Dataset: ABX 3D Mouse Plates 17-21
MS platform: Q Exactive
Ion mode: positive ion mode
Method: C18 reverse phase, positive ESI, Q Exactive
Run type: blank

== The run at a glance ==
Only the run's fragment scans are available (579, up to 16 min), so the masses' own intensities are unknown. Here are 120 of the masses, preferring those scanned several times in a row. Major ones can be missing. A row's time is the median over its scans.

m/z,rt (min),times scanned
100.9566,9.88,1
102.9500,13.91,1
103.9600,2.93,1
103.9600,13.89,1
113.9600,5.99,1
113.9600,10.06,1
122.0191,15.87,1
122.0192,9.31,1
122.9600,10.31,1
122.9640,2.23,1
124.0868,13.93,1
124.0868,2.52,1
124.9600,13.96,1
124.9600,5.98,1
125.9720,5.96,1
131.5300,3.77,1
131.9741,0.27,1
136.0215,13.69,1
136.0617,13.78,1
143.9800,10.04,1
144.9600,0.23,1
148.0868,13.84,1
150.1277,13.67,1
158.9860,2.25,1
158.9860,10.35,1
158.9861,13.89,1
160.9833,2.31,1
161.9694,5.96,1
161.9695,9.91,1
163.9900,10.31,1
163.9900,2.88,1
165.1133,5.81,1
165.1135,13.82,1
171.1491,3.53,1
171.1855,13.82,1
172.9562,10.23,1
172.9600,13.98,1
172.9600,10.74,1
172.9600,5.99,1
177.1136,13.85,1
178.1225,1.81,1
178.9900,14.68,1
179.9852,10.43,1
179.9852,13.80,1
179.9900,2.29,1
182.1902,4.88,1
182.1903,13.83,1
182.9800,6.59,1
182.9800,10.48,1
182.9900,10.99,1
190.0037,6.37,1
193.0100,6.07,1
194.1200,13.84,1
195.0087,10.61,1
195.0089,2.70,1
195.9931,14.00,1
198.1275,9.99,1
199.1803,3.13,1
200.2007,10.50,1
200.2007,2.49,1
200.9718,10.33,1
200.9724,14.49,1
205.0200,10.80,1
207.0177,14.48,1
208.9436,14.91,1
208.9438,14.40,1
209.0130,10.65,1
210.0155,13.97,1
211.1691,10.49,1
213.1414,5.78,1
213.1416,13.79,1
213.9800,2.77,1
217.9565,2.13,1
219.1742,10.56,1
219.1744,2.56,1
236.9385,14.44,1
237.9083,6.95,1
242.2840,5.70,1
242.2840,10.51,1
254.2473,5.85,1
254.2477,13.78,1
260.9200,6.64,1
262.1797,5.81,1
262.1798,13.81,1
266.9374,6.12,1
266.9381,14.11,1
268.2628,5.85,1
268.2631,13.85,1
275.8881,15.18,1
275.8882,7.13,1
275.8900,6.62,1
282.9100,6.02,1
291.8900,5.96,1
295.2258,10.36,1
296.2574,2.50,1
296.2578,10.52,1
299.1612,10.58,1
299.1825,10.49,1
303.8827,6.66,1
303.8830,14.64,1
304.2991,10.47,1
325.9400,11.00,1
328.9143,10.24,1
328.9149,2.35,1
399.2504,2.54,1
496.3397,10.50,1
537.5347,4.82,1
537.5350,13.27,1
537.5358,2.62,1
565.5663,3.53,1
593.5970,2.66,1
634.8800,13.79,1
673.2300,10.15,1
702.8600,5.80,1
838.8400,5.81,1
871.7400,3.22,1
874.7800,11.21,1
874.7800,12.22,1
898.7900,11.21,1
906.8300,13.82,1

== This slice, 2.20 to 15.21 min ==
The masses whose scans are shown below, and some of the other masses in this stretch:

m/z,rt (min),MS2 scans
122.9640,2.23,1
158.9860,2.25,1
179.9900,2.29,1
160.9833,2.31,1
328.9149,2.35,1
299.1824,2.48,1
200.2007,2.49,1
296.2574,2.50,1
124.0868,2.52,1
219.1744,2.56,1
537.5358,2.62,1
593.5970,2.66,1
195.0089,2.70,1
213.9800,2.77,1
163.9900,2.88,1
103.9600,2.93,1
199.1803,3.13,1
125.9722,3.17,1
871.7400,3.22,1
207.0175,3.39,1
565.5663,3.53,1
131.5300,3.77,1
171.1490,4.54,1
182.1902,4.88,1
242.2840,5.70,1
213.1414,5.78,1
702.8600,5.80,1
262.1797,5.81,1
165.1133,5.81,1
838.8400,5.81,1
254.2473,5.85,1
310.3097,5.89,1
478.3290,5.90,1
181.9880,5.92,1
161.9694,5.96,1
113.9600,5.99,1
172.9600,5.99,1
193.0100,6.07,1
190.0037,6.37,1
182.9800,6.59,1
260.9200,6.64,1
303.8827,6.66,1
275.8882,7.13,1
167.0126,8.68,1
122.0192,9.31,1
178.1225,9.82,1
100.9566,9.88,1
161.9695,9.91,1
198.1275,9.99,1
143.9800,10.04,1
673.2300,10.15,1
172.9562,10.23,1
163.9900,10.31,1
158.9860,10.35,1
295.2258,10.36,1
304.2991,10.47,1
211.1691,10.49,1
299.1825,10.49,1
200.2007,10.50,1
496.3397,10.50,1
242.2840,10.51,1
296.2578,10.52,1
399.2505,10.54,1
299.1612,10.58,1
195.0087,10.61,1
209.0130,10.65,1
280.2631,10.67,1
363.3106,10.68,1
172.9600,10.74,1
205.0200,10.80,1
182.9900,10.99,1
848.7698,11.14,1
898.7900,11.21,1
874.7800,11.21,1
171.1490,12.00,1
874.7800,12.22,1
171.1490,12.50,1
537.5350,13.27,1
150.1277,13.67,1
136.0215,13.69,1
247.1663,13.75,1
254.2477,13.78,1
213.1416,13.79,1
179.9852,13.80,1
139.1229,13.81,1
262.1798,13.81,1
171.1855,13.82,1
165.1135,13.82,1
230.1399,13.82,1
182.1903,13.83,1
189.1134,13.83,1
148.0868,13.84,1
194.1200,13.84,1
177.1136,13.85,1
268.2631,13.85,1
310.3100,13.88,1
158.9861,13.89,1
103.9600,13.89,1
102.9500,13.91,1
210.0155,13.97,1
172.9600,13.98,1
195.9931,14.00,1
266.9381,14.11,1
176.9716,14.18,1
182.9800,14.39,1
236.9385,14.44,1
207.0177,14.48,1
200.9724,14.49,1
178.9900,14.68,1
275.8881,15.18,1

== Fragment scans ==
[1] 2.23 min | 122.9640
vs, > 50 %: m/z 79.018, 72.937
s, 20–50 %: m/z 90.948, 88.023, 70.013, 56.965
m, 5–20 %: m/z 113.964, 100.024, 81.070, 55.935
Likely inorganic or metal-containing ion.

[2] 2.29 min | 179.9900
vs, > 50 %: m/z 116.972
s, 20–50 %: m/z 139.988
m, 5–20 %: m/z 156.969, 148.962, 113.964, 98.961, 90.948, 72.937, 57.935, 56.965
Likely inorganic or metal-containing ion.

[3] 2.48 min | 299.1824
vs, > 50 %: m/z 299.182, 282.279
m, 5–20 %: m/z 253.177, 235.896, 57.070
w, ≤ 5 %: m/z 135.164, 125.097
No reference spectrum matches. No confident formula. Precursor loses CH2O2 to 253.177.

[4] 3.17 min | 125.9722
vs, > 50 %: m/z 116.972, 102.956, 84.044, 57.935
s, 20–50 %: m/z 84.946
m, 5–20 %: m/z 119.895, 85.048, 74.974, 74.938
Likely inorganic or metal-containing ion.

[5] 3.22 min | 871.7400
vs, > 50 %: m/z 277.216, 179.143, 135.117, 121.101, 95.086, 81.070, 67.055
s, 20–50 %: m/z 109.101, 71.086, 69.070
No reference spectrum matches. No confident formula.

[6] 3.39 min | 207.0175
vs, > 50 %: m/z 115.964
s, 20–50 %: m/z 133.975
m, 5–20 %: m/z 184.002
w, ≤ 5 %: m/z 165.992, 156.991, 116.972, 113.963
Likely inorganic or metal-containing ion.

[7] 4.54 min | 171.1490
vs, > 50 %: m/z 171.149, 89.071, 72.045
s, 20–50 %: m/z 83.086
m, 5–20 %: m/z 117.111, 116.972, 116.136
C9H19N2O+; most likely C9H18N2O as [M+H]+. No structure assigned.
Peak assignments: 72.045: C3H6NO+ (loss of C6H13N) | 83.086: C6H11+ (loss of C3H8N2O) | 89.071: C3H9N2O+ (loss of C6H10) | 171.149: precursor
Structure candidates for C9H18N2O [M+H]+, most likely first: 3-Cyclohexyl-1,1-dimethylurea, CN(C)C(=O)NC1CCCCC1: 0.14 | not listed: 0.86

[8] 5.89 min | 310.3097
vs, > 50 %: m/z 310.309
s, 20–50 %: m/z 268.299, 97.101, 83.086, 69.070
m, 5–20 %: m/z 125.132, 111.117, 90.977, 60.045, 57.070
Ion formula C20H40NO+; adduct and structure open.
Peak assignments: 57.070: C4H9+ | 60.045: C2H6NO+ | 69.070: C5H9+ | 83.086: C6H11+ | 97.101: C7H13+ | 111.117: C8H15+ | 125.132: C9H17+ | 268.299: C18H38N+ (loss of C2H2O) | 310.309: precursor

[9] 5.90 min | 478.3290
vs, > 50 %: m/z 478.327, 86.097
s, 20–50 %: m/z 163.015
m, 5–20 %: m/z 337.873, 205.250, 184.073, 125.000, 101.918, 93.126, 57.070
Ion formula C24H49NO6P+; adduct and structure open.
Peak assignments: 57.070: C4H9+ | 86.097: C5H12N+ | 125.000: C2H6O4P+ | 163.015: C5H8O4P+ | 184.073: C5H15NO4P+ | 478.327: precursor

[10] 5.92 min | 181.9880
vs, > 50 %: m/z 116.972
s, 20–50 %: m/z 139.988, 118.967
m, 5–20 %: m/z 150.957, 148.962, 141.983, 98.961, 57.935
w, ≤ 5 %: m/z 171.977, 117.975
Likely inorganic or metal-containing ion.

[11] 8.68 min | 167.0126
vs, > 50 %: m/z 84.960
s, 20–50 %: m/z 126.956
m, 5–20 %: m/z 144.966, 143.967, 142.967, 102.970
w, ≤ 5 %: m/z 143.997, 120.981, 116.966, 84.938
Likely inorganic or metal-containing ion.

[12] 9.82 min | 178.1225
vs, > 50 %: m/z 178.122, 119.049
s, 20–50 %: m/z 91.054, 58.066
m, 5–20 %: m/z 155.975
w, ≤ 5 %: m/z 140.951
Ion formula C11H16NO+; adduct and structure open.
Peak assignments: 58.066: C3H8N+ | 91.054: C7H7+ (loss of C4H9NO) | 119.049: C8H7O+ (loss of C3H9N) | 178.122: precursor
Structure candidates for C11H16NO [M]+, most likely first: (3-formylphenyl)methyl-trimethylazanium, C[N+](C)(C)Cc1cccc(C=O)c1: 0.18 | (2-formylphenyl)methyl-trimethylazanium, C[N+](C)(C)Cc1ccccc1C=O: 0.18 | trimethyl(phenacyl)azanium, C[N+](C)(C)CC(=O)c1ccccc1: 0.16 | (4-formylphenyl)methyl-trimethylazanium, C[N+](C)(C)Cc1ccc(C=O)cc1: 0.04 | not listed: 0.44

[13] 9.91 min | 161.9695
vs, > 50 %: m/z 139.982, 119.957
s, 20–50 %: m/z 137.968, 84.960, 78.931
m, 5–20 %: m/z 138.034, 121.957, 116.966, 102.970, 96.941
Likely inorganic or metal-containing ion.

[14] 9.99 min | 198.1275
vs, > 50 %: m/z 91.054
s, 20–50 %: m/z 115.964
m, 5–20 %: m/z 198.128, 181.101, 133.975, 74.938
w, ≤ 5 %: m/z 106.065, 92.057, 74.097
Ion formula C14H16N+; adduct and structure open. Likely class: Benzene and substituted derivatives.
Peak assignments: 91.054: C7H7+ | 181.101: C14H13+ (loss of NH3) | 198.128: precursor

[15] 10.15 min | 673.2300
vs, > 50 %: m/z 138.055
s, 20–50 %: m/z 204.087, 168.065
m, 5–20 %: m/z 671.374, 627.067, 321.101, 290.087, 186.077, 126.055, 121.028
Ion formula C25H41N2O19+; adduct and structure open.
Peak assignments: 121.028: C7H5O2+ | 126.055: C6H8NO2+ | 138.055: C7H8NO2+ | 168.065: C8H10NO3+ | 186.077: C8H12NO4+ | 204.087: C8H14NO5+ | 290.087: C11H16NO8+ | 321.101: C22H13N2O+
Structure candidates for C25H42N2O20 [M+H-H2O]+, most likely first: beta-Neup5Gc-(2->6)-Galp-(1->4)-GlcpNAc, CC(=O)NC1C(O)OC(CO)C(OC2OC(COC3(C(=O)O)CC(O)C(NC(=O)CO)C(C(O)C(O)CO)O3)C(O)C(O)C2O)C1O: 0.09 | alpha-Neup5Gc-(2->3)-Galp-(1->4)-GlcNAcp, CC(=O)NC1C(O)OC(CO)C(OC2OC(CO)C(O)C(OC3(C(=O)O)CC(O)C(NC(=O)CO)C(C(O)C(O)CO)O3)C2O)C1O: 0.04 | not listed: 0.87

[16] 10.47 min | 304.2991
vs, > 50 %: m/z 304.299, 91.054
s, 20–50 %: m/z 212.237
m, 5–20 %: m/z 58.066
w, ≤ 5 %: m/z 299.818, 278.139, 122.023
Benzododecinium, CCCCCCCCCCCC[N+](C)(C)Cc1ccccc1 or a close isomer (C21H38N, [M]+). Likely class: Benzene and substituted derivatives.
Peak assignments: 58.066: C3H8N+ | 91.054: C7H7+ | 212.237: C14H30N+ (loss of C7H8) | 304.299: precursor
Structure candidates for C21H38N [M]+, most likely first: Benzododecinium, CCCCCCCCCCCC[N+](C)(C)Cc1ccccc1: 0.48 | not listed: 0.52

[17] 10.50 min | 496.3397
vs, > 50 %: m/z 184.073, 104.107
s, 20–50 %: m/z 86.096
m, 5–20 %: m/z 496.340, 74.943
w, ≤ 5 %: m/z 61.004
Level 3: LPC 16:0 | C24H50NO7P | [M+H]+.
Peak assignments: 86.096: C5H12N+ | 104.107: C5H14NO+ | 184.073: C5H15NO4P+ | 496.340: precursor

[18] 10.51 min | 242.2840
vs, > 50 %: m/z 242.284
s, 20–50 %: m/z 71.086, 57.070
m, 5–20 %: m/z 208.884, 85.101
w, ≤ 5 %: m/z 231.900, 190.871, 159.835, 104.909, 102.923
Ion formula C16H36N+; adduct and structure open.
Peak assignments: 57.070: C4H9+ | 71.086: C5H11+ | 85.101: C6H13+ | 242.284: precursor

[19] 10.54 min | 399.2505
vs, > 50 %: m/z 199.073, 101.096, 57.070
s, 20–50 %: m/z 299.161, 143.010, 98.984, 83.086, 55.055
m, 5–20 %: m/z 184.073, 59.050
Tri(butoxyethyl)phosphate, CCCCOCCOP(=O)(OCCOCCCC)OCCOCCCC or a close isomer (C18H39O7P, [M+H]+).
Peak assignments: 55.055: C4H7+ | 57.070: C4H9+ | 59.050: C3H7O+ | 83.086: C6H11+ | 98.984: H4O4P+ | 101.096: C6H13O+ | 143.010: C2H8O5P+ | 199.073: C6H16O5P+ | 299.161: C12H28O6P+
Structure candidates for C18H39O7P [M+H]+, most likely first: Tri(butoxyethyl)phosphate, CCCCOCCOP(=O)(OCCOCCCC)OCCOCCCC: 0.48 | not listed: 0.52

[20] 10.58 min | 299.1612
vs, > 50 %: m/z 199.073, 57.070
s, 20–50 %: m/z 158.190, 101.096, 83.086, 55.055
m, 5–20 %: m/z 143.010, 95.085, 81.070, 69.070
Formula C12H27O6P, ion [M+H]+. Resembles Bis(2-butoxyethyl) hydrogen phosphate (CCCCOCCOP(=O)(O)OCCOCCCC) but not peak for peak; possibly an isomer.
Peak assignments: 55.055: C4H7+ | 57.070: C4H9+ | 83.086: C6H11+ | 101.096: C6H13O+ | 143.010: C2H8O5P+ | 199.073: C6H16O5P+

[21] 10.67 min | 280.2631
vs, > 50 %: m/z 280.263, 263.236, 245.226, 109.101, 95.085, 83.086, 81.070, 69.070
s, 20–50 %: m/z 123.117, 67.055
Ion formula C18H34NO+; adduct and structure open. Likely class: Fatty Acyls.
Peak assignments: 67.055: C5H7+ | 69.070: C5H9+ | 81.070: C6H9+ | 83.086: C6H11+ | 95.085: C7H11+ | 109.101: C8H13+ | 123.117: C9H15+ | 245.226: C18H29+ (loss of H2O + NH3) | 263.236: C18H31O+ (loss of NH3) | 280.263: precursor

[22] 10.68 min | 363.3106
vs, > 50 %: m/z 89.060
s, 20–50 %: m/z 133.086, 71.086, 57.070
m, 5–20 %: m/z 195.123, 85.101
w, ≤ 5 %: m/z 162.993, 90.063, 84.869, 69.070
Level 3: C20H42O5 | [M+H]+ | 3,6,9,12-Tetraoxatetracosan-1-ol or isomer | C(COCCO)OCCOCCOCCCCCCCCCCCC Branching and double-bond position are not determined by this spectrum.
Peak assignments: 57.070: C4H9+ | 69.070: C5H9+ | 71.086: C5H11+ | 85.101: C6H13+ | 195.123: C8H19O5+

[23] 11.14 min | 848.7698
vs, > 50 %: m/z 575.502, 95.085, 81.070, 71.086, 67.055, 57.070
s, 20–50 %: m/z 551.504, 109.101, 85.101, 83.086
Level 3: TG 50:2 | C53H98O6 | [M+NH4]+. Only the total of carbons and double bonds is known.
Peak assignments: 57.070: C4H9+ | 67.055: C5H7+ | 71.086: C5H11+ | 81.070: C6H9+ | 83.086: C6H11+ | 85.101: C6H13+ | 95.085: C7H11+ | 109.101: C8H13+ | 551.504: C35H67O4+ | 575.502: C37H67O4+

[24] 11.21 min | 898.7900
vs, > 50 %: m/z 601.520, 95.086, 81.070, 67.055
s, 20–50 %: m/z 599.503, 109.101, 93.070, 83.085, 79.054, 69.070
[M+NH4]+ of TG 54:5, C57H100O6 (rule-based lipid annotation).
Peak assignments: 67.055: C5H7+ | 69.070: C5H9+ | 79.054: C6H7+ | 81.070: C6H9+ | 83.085: C6H11+ | 93.070: C7H9+ | 95.086: C7H11+ | 109.101: C8H13+ | 599.503: C39H67O4+ | 601.520: C39H69O4+

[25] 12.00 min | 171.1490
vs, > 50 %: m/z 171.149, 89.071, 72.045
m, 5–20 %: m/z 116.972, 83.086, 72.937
C9H19N2O+; most likely C9H18N2O as [M+H]+. No structure assigned.
Peak assignments: 72.045: C3H6NO+ (loss of C6H13N) | 83.086: C6H11+ (loss of C3H8N2O) | 89.071: C3H9N2O+ (loss of C6H10) | 171.149: precursor
Structure candidates for C9H18N2O [M+H]+, most likely first: 3-Cyclohexyl-1,1-dimethylurea, CN(C)C(=O)NC1CCCCC1: 0.30 | not listed: 0.70

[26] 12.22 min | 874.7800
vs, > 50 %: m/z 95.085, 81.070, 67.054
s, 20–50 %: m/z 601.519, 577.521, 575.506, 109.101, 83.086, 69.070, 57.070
Best ion formula, uncertain: C55H104NO6+.
Peak assignments: 57.070: C4H9+ | 67.054: C5H7+ | 69.070: C5H9+ | 81.070: C6H9+ | 83.086: C6H11+ | 95.085: C7H11+ | 109.101: C8H13+ | 575.506: C37H67O4+ | 577.521: C37H69O4+ | 601.519: C39H69O4+

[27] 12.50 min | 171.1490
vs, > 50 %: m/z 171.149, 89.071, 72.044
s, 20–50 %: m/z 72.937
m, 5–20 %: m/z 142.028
C9H19N2O+; most likely C9H18N2O as [M+H]+. No structure assigned.
Peak assignments: 72.044: C3H6NO+ (loss of C6H13N) | 89.071: C3H9N2O+ (loss of C6H10) | 171.149: precursor
Structure candidates for C9H18N2O [M+H]+, most likely first: 3-Cyclohexyl-1,1-dimethylurea, CN(C)C(=O)NC1CCCCC1: 0.42 | not listed: 0.58

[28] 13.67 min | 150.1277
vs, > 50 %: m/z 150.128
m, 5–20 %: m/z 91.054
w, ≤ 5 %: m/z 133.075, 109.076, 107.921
Ion formula C10H16N+; adduct and structure open. Likely class: Benzene and substituted derivatives.
Peak assignments: 91.054: C7H7+ (loss of C3H9N) | 150.128: precursor

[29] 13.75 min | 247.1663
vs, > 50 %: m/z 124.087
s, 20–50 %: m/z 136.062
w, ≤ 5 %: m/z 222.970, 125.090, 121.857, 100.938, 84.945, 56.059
Ion formula C12H19N6+; adduct and structure open. This ion alone may not settle the call.
Peak assignments: 124.087: C6H10N3+ | 136.062: C5H6N5+

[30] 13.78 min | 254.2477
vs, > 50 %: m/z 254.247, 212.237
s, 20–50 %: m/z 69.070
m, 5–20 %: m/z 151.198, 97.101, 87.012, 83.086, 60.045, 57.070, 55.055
Ion formula C16H32NO+; adduct and structure open.
Peak assignments: 55.055: C4H7+ | 57.070: C4H9+ | 60.045: C2H6NO+ | 69.070: C5H9+ | 83.086: C6H11+ | 97.101: C7H13+ | 212.237: C14H30N+ (loss of C2H2O) | 254.247: precursor

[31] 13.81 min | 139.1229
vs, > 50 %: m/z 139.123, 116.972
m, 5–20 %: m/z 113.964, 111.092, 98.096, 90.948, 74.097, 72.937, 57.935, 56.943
Ion formula C8H15N2+; adduct and structure open.

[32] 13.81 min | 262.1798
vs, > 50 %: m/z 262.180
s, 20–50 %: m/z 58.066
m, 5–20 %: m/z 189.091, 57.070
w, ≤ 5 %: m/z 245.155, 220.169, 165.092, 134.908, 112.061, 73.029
Ion formula C16H24NO2+; adduct and structure open.
Peak assignments: 57.070: C4H9+ | 58.066: C3H8N+ | 189.091: C12H13O2+ (loss of C4H11N) | 220.169: C14H22NO+ (loss of C2H2O) | 245.155: C16H21O2+ (loss of NH3) | 262.180: precursor

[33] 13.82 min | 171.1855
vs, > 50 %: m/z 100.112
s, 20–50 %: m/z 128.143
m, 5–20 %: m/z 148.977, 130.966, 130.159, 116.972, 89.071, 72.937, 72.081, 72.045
Ion formula C10H23N2+; adduct and structure open.
Peak assignments: 72.081: C4H10N+ (loss of C6H13N) | 100.112: C6H14N+ (loss of C4H9N) | 128.143: C8H18N+ (loss of C2H5N) | 130.159: C8H20N+ (loss of C2H3N)

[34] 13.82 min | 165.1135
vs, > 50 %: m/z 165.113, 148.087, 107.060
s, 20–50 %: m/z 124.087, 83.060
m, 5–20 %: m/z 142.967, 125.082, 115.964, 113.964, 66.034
Ion formula C8H13N4+; adduct and structure open.
Peak assignments: 66.034: C4H4N+ (loss of C4H9N3) | 83.060: C4H7N2+ (loss of C4H6N2) | 107.060: C6H7N2+ (loss of C2H6N2) | 124.087: C6H10N3+ (loss of C2H3N) | 125.082: C5H9N4+ (loss of C3H4) | 148.087: C8H10N3+ (loss of NH3) | 165.113: precursor

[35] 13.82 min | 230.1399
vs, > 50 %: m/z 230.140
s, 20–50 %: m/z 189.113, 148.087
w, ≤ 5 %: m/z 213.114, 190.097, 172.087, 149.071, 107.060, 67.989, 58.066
Ion formula C12H16N5+; adduct and structure open.
Peak assignments: 58.066: C3H8N+ | 107.060: C6H7N2+ | 148.087: C8H10N3+ (loss of C4H6N2) | 172.087: C10H10N3+ (loss of C2H6N2) | 189.113: C10H13N4+ (loss of C2H3N) | 213.114: C12H13N4+ (loss of NH3) | 230.140: precursor

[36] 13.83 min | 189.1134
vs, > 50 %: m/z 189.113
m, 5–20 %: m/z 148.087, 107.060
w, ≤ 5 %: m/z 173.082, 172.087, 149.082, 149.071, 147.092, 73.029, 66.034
Ion formula C10H13N4+; adduct and structure open. May be an in-source fragment.
Peak assignments: 66.034: C4H4N+ | 107.060: C6H7N2+ (loss of C4H6N2) | 147.092: C9H11N2+ (loss of CH2N2) | 148.087: C8H10N3+ (loss of C2H3N) | 149.082: C7H9N4+ (loss of C3H4) | 172.087: C10H10N3+ (loss of NH3) | 173.082: C9H9N4+ (loss of CH4) | 189.113: precursor

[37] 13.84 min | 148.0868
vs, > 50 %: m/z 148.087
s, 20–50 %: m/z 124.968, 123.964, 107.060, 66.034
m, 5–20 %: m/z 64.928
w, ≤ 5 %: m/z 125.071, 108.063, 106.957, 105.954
Ion formula C8H10N3+; adduct and structure open.
Peak assignments: 66.034: C4H4N+ (loss of C4H6N2) | 107.060: C6H7N2+ (loss of C2H3N) | 148.087: precursor

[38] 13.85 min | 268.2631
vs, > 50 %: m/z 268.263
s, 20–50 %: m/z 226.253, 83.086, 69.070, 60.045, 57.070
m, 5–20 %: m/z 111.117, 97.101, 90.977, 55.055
Best ion formula, uncertain: C17H34NO+.
Peak assignments: 55.055: C4H7+ | 57.070: C4H9+ | 60.045: C2H6NO+ | 69.070: C5H9+ | 83.086: C6H11+ | 97.101: C7H13+ | 111.117: C8H15+ | 226.253: C15H32N+ (loss of C2H2O) | 268.263: precursor

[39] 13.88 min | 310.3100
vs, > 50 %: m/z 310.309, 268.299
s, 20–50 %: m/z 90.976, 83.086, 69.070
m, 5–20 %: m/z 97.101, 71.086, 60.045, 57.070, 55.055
Ion formula C20H40NO+; adduct and structure open.
Peak assignments: 55.055: C4H7+ | 57.070: C4H9+ | 60.045: C2H6NO+ | 69.070: C5H9+ | 71.086: C5H11+ | 83.086: C6H11+ | 97.101: C7H13+ | 268.299: C18H38N+ (loss of C2H2O) | 310.309: precursor

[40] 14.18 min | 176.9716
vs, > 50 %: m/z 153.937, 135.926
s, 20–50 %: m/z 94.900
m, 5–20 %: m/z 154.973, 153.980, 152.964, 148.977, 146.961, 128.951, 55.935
Likely inorganic or metal-containing ion.

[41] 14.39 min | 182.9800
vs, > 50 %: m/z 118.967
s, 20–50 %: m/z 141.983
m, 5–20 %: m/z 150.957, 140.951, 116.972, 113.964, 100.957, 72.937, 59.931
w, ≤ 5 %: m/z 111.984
Likely inorganic or metal-containing ion.

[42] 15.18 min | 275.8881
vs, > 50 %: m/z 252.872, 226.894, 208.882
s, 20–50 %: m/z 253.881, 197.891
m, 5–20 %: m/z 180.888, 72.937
Likely inorganic or metal-containing ion.

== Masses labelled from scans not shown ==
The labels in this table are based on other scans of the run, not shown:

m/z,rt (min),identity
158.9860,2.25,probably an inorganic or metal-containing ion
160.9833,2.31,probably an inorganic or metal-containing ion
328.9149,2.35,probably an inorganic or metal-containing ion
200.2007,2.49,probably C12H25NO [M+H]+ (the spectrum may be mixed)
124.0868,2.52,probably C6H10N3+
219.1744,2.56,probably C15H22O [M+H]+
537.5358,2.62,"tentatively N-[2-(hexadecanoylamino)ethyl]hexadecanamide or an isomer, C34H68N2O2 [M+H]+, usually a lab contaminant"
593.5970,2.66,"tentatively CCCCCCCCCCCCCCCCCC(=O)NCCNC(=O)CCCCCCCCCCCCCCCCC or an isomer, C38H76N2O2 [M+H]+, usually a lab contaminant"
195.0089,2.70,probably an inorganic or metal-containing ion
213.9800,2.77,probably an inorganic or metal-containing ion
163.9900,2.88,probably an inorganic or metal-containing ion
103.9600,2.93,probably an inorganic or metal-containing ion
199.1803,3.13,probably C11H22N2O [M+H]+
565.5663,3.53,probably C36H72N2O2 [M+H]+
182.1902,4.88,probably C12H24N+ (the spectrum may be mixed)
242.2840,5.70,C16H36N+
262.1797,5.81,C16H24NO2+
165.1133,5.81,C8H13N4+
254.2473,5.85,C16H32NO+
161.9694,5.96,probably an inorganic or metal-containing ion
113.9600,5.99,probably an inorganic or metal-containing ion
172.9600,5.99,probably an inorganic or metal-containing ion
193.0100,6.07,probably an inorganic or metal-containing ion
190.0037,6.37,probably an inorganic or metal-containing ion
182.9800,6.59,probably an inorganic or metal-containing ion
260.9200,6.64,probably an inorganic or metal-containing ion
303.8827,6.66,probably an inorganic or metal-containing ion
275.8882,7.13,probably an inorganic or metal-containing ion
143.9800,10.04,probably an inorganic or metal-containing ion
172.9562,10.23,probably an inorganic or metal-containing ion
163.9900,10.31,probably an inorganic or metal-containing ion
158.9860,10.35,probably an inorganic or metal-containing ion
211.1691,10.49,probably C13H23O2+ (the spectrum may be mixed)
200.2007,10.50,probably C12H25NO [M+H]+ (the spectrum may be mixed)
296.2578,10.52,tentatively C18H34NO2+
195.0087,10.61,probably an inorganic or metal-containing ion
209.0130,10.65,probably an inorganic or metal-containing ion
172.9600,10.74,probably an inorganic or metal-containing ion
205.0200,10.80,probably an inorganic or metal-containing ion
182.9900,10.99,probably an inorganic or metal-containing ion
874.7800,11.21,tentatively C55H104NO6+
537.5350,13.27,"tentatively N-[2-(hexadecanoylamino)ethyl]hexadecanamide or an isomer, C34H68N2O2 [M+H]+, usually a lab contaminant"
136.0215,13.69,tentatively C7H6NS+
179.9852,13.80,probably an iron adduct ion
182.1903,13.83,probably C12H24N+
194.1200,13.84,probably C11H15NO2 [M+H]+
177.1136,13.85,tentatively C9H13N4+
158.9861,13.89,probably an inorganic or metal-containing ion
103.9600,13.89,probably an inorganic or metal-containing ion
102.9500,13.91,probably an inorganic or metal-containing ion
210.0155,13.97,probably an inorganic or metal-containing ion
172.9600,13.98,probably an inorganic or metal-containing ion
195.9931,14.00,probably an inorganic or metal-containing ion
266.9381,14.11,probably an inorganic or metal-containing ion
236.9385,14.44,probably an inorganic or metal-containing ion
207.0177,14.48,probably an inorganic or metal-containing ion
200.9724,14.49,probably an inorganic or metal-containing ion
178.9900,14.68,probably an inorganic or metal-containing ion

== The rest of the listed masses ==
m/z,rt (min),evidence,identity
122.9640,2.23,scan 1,probably an inorganic or metal-containing ion
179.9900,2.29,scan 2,probably an inorganic or metal-containing ion
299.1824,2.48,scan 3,unknown
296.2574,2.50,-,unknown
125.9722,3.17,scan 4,probably an inorganic or metal-containing ion
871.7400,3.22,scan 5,unknown
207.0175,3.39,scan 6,probably an inorganic or metal-containing ion
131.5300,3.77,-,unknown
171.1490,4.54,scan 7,probably C9H18N2O [M+H]+
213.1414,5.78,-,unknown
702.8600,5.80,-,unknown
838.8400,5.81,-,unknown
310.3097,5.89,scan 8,C20H40NO+
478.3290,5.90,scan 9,C24H49NO6P+
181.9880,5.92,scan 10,probably an inorganic or metal-containing ion
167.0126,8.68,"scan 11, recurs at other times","probably an inorganic or metal-containing ion (perhaps background, or a peak's tail)"
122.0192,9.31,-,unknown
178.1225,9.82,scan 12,C11H16NO+
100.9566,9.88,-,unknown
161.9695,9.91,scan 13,probably an inorganic or metal-containing ion
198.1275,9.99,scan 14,C14H16N+
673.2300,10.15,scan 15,C25H41N2O19+
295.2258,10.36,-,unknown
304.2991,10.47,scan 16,"Benzododecinium or an isomer, C21H38N [M]+, usually a lab contaminant"
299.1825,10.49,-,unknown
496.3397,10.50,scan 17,"LPC 16:0, C24H50NO7P [M+H]+"
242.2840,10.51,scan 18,C16H36N+
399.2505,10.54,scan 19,"Tri(butoxyethyl)phosphate or an isomer, C18H39O7P [M+H]+, usually a lab contaminant"
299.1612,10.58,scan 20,"tentatively Bis(2-butoxyethyl) hydrogen phosphate or an isomer, C12H27O6P [M+H]+, usually a lab contaminant"
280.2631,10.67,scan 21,C18H34NO+
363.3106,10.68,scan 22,"tentatively 3,6,9,12-Tetraoxatetracosan-1-ol or an isomer, C20H42O5 [M+H]+, usually a lab contaminant"
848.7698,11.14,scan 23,"TG 50:2, C53H98O6 [M+NH4]+"
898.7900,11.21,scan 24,"TG 54:5, C57H100O6 [M+NH4]+"
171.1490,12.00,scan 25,probably C9H18N2O [M+H]+
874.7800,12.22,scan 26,tentatively C55H104NO6+
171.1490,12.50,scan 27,probably C9H18N2O [M+H]+
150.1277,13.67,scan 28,C10H16N+
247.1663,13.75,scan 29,probably C12H19N6+
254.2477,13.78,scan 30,C16H32NO+
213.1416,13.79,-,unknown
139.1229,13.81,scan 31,probably C8H15N2+
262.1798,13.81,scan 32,C16H24NO2+
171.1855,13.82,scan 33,C10H23N2+
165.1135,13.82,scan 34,C8H13N4+
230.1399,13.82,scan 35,C12H16N5+
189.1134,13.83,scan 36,C10H13N4+
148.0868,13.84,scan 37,C8H10N3+
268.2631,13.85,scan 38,tentatively C17H34NO+
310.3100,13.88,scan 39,C20H40NO+
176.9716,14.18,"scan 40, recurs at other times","probably an inorganic or metal-containing ion (perhaps background, or a peak's tail)"
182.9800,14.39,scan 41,probably an inorganic or metal-containing ion
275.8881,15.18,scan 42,probably an inorganic or metal-containing ion